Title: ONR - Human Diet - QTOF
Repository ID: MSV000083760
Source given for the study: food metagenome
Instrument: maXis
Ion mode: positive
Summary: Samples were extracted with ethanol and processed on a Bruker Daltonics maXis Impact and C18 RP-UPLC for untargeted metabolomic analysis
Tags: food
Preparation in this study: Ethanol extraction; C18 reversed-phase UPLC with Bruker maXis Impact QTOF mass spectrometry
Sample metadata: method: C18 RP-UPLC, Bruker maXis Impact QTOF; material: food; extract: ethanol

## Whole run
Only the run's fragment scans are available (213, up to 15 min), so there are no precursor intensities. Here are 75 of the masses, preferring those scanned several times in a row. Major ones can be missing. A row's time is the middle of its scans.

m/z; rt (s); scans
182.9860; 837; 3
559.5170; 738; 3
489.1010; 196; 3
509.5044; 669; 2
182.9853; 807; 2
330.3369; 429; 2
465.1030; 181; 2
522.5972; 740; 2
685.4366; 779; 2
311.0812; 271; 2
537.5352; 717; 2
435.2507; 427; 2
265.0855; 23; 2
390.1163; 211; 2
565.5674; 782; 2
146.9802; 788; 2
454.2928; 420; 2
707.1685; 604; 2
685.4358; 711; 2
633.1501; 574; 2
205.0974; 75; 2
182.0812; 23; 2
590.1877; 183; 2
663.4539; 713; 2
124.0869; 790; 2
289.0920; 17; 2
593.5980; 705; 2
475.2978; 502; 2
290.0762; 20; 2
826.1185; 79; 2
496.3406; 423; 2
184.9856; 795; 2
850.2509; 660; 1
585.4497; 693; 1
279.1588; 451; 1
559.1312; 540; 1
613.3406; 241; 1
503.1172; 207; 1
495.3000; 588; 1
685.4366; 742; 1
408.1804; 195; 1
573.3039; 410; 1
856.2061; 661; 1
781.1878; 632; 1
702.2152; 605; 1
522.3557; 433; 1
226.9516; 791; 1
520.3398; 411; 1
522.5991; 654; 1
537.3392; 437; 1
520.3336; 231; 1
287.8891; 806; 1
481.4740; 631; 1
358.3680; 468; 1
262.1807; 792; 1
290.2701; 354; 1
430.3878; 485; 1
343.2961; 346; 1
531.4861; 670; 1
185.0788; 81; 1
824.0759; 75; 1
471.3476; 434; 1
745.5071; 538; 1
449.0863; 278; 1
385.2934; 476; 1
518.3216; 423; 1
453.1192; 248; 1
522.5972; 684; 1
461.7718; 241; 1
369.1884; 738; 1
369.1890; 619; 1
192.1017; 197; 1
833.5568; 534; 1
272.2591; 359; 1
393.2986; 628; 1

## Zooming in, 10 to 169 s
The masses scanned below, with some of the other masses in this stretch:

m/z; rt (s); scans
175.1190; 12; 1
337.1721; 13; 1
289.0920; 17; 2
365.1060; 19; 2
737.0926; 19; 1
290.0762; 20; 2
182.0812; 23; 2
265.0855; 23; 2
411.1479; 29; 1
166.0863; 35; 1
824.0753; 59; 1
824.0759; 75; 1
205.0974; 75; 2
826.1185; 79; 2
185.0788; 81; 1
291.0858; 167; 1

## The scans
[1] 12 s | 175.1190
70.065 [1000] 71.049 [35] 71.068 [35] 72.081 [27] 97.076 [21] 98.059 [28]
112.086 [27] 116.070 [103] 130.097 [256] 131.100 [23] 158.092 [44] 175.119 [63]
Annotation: Composition C6H15N4O2+; not identified further. Likely class: Carboxylic acids and derivatives.
Peak assignments: 70.065 = C4H8N+ | 116.070 = C5H10NO2+ loss of CH5N3 | 130.097 = C5H12N3O+ loss of CH3NO | 158.092 = C6H12N3O2+ loss of NH3 | 175.119 = precursor

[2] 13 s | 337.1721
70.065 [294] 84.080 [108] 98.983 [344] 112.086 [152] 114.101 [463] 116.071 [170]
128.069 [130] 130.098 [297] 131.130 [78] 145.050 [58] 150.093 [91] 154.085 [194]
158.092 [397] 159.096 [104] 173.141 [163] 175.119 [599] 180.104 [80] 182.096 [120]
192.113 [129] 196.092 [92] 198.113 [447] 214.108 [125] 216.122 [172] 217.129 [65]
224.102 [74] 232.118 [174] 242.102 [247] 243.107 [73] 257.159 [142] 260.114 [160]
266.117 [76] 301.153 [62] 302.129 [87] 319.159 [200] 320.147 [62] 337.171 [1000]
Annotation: Likely formula C12H24N4O7 ([M+H]+, ion C12H25N4O7+).
Ranked candidates for C12H24N4O7 [M+H]+: 17% N2-Fructopyranosylarginine, N=C(N)NCCCC(NCC1(O)OCC(O)C(O)C1O)C(=O)O | 8% NC(N)=NCCCC(NC(C=O)C(O)C(O)C(O)CO)C(=O)O (in silico) | 7% NC(N)=NCCCC(NC1C(O)OC(CO)C(O)C1O)C(=O)O | 6% NC(N)=NCCCC(NCC(=O)C(O)C(O)C(O)CO)C(=O)O | 62% not listed
Peak assignments: 70.065 = C4H8N+ | 84.080 = C5H10N+ | 112.086 = C5H10N3+ | 116.071 = C5H10NO2+ | 130.098 = C5H12N3O+ | 131.130 = C5H15N4+ | 154.085 = C6H10N4O+• | 158.092 = C6H12N3O2+ | 175.119 = C6H15N4O2+ | 192.113 = C10H14N3O+ | 196.092 = C5H14N3O5+ | 198.113 = C10H16NO3+ | 214.108 = C10H16NO4+ | 216.122 = C10H18NO4+ | 217.129 = C8H17N4O3+ | 232.118 = C10H18NO5+ | 242.102 = C11H16NO5+ | 337.171 = precursor

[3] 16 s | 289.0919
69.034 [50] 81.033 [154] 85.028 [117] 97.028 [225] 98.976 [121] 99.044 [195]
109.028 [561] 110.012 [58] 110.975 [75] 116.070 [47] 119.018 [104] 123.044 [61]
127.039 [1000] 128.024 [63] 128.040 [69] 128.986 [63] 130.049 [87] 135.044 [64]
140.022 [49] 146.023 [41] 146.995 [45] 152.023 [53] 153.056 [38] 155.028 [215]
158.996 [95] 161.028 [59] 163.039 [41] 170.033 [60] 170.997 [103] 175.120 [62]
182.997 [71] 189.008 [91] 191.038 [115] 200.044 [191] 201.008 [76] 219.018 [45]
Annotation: Composition C12H17O8+; not identified further.
Peak assignments: 69.034 = C4H5O+ | 81.033 = C5H5O+ | 85.028 = C4H5O2+ | 97.028 = C5H5O2+ | 99.044 = C5H7O2+ | 109.028 = C6H5O2+ | 123.044 = C7H7O2+ | 127.039 = C6H7O3+ | 135.044 = C8H7O2+ | 163.039 = C9H7O3+

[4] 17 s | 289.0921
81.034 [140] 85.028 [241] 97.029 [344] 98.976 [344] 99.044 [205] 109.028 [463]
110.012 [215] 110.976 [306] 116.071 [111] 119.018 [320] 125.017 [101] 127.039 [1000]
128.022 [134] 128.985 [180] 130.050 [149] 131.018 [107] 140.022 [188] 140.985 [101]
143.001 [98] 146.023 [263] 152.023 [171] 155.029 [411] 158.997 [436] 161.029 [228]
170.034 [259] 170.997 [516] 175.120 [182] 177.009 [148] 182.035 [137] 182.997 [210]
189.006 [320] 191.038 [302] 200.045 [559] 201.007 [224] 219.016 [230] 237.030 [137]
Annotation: Composition C12H17O8+; not identified further. Some main peaks are unassigned, so the spectrum may be mixed.

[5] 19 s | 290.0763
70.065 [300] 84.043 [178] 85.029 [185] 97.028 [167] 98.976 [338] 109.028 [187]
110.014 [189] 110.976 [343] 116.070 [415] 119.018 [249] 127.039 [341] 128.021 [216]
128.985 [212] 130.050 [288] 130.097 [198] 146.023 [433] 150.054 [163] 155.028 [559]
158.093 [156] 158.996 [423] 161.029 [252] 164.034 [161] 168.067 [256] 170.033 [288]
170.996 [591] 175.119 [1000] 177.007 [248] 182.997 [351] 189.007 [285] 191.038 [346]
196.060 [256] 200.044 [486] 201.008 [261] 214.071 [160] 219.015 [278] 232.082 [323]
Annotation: Precursor loses C6H12O6 to 110.014. Small ions: 130.097 C5H12N3O+, 130.050 C5H8NO3+, 127.039 C6H7O3+, 116.070 C5H10NO2+, 97.028 C5H5O2+, 70.065 C4H8N+.

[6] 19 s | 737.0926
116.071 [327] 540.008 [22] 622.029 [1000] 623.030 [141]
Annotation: Tentative formulas, best first: C22H30N2O24P+, score 0.13. Small ions: 116.071 C5H10NO2+.

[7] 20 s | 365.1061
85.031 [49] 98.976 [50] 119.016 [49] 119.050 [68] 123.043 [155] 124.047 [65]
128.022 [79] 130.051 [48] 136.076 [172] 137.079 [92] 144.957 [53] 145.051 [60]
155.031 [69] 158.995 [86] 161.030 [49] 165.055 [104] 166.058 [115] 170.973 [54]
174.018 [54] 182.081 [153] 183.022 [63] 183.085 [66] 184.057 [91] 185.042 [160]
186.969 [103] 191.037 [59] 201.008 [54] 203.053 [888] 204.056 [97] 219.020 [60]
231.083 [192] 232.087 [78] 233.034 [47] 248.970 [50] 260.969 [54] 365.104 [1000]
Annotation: Best ion formula, uncertain: C12H22NaO11+. Likely class: Organooxygen compounds.
Peak assignments: 123.043 = C7H7O2+ | 155.031 = C5H8NaO4+ | 165.055 = C9H9O3+ | 185.042 = C6H10NaO5+ | 203.053 = C6H12NaO6+ | 231.083 = C8H16NaO6+ | 365.104 = precursor

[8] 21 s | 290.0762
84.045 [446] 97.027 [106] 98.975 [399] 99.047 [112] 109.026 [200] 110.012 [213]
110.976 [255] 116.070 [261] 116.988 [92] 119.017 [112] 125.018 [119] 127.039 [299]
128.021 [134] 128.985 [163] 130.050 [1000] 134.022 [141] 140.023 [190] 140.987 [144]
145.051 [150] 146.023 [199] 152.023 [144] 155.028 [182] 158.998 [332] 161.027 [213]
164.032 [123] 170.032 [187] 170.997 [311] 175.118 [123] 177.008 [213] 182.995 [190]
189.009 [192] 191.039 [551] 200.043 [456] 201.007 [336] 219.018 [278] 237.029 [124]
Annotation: Precursor loses C6H12O6 to 110.012. Small ions: 145.051 C7H5N4+, 130.050 C5H8NO3+, 127.039 C6H7O3+, 116.070 C5H10NO2+, 84.045 C4H6NO+.

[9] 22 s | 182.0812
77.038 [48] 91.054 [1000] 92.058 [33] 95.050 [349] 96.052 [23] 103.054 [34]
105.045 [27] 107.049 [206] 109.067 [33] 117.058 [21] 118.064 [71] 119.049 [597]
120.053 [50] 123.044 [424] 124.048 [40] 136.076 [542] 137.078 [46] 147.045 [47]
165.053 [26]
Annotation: [M+H]+, C9H11NO3, NC(Cc1ccc(O)cc1)C(=O)O, Tyrosine [level 2].
Peak assignments: 77.038 = C6H5+ phenyl | 91.054 = C7H7+ benzyl/tropylium | 95.050 = C6H7O+ (*c1ccc(O)cc1) | 103.054 = C8H7+ loss of CH5NO3 | 107.049 = C7H7O+ hydroxybenzyl | 119.049 = C8H7O+ loss of CH5NO2 | 123.044 = C7H7O2+ loss of C2H5NO | 136.076 = C8H10NO+ tyrosine immonium

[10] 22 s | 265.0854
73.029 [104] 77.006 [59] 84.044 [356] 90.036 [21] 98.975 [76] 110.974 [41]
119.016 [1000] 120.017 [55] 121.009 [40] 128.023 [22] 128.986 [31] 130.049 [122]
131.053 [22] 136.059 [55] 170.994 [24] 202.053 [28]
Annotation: [M+H]+ of C9H16N2O5S, probably Glutamyl-S-methylcysteine, CSCC(NC(=O)CCC(N)C(=O)O)C(=O)O. Likely class: Carboxylic acids and derivatives.
Ranked candidates for C9H16N2O5S [M+H]+: 70% Glutamyl-S-methylcysteine, CSCC(NC(=O)CCC(N)C(=O)O)C(=O)O | 30% not listed
Peak assignments: 73.029 = C3H5O2+ | 77.006 = C2H5OS+ | 84.044 = C4H6NO+ | 98.975 = H3O4S+ | 110.974 = CH3O4S+ | 119.016 = C4H7O2S+ (*C(CSC)C(=O)O) | 130.049 = C5H8NO3+ (*C(=O)CCC(N)C(=O)O)

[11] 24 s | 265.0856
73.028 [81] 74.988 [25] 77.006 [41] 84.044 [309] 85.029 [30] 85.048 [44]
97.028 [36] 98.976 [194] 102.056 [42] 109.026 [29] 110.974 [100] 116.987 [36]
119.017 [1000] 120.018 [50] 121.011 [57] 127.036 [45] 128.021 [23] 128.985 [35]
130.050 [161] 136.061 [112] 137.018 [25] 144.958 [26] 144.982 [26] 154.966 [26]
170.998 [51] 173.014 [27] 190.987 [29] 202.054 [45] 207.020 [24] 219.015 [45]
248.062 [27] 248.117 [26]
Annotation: [M+H]+ of C9H16N2O5S; best candidate, uncertain: Glutamyl-S-methylcysteine, CSCC(NC(=O)CCC(N)C(=O)O)C(=O)O. Likely class: Carboxylic acids and derivatives.
Ranked candidates for C9H16N2O5S [M+H]+: 69% Glutamyl-S-methylcysteine, CSCC(NC(=O)CCC(N)C(=O)O)C(=O)O | 31% not listed
Peak assignments: 73.028 = C3H5O2+ | 77.006 = C2H5OS+ | 84.044 = C4H6NO+ | 110.974 = CH3O4S+ | 119.017 = C4H7O2S+ | 121.011 = C7H5S+ | 130.050 = C5H8NO3+ | 136.061 = C4H10NO4+

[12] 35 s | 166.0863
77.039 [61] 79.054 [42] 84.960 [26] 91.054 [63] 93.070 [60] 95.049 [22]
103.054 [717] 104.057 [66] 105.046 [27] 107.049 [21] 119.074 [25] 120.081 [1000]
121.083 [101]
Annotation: Phenylalanine, C9H11NO2, [M+H]+, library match (level 2). SMILES NC(Cc1ccccc1)C(=O)O. Class: Carboxylic acids and derivatives.
Peak assignments: 79.054 = C6H7+ (*c1ccccc1) | 91.054 = C7H7+ benzyl/tropylium | 93.070 = C7H9+ (*Cc1ccccc1) | 95.049 = C6H7O+ loss of C3H5NO | 103.054 = C8H7+ loss of CH5NO2 | 107.049 = C7H7O+ loss of C2H5NO | 120.081 = C8H10N+ phenylalanine immonium

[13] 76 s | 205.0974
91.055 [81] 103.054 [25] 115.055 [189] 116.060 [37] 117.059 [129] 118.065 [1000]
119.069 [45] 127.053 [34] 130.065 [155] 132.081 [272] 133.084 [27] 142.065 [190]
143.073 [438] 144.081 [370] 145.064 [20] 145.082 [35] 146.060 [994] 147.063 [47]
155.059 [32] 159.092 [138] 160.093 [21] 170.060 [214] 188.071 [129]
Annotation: Level 2: Tryptophan | C11H12N2O2 | [M+H]+ | c1ccc2c(CC(N)C(=O)O)c[nH]c2c1.
Peak assignments: 91.055 = C7H7+ | 115.055 = C9H7+ loss of C2H6N2O2 | 118.065 = C8H8N+ (*c1c[nH]c2ccccc12) | 130.065 = C9H8N+ indolylmethyl (quinolinium) | 132.081 = C9H10N+ (*Cc1c[nH]c2ccccc12) | 142.065 = C10H8N+ loss of CH5NO2 | 143.073 = C10H9N+• | 144.081 = C10H10N+ loss of CH3NO2 | 146.060 = C9H8NO+ loss of C2H5NO | 159.092 = C10H11N2+ tryptophan immonium | 170.060 = C11H8NO+ loss of H2O + NH3 | 188.071 = C11H10NO2+ loss of NH3

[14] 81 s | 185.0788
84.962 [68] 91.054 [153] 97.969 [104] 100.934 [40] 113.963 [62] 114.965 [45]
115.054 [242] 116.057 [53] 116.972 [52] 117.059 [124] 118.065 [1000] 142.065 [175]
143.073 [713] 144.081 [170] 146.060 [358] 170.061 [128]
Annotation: Small ions: 118.065 C8H8N+.

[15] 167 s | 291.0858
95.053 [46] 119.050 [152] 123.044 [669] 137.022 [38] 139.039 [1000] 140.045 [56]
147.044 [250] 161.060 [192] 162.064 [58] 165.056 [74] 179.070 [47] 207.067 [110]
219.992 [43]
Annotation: C15H14O6, seen as [M+H]+. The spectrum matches epicatechin, Oc1cc(O)c2c(c1)OC(c1ccc(O)c(O)c1)C(O)C2 (MSI level 2). The isomer 3`,4,4`,5,7-Pentahydroxyflavan (Oc1cc(O)c2c(c1)OC(c1ccc(O)c(O)c1)CC2O) fits about as well. Belongs to Flavonoids.
Peak assignments: 119.050 = C8H7O+ | 123.044 = C7H7O2+ | 139.039 = C7H7O3+ | 147.044 = C9H7O2+ | 161.060 = C10H9O2+ | 179.070 = C10H11O3+

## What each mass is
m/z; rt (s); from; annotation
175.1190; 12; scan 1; C6H15N4O2+
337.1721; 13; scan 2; probably C12H24N4O7 [M+H]+
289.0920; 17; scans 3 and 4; C12H17O8+
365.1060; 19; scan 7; tentatively C12H22NaO11+
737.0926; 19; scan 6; no label
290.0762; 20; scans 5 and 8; no label
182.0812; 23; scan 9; putatively Tyrosine, C9H11NO3 [M+H]+
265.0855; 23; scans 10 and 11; likely Glutamyl-S-methylcysteine, C9H16N2O5S [M+H]+
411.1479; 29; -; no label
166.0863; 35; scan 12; putatively Phenylalanine, C9H11NO2 [M+H]+
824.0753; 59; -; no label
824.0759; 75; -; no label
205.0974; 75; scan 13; putatively Tryptophan, C11H12N2O2 [M+H]+
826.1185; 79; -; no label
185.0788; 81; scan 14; no label
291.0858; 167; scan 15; putatively epicatechin or an isomer, C15H14O6 [M+H]+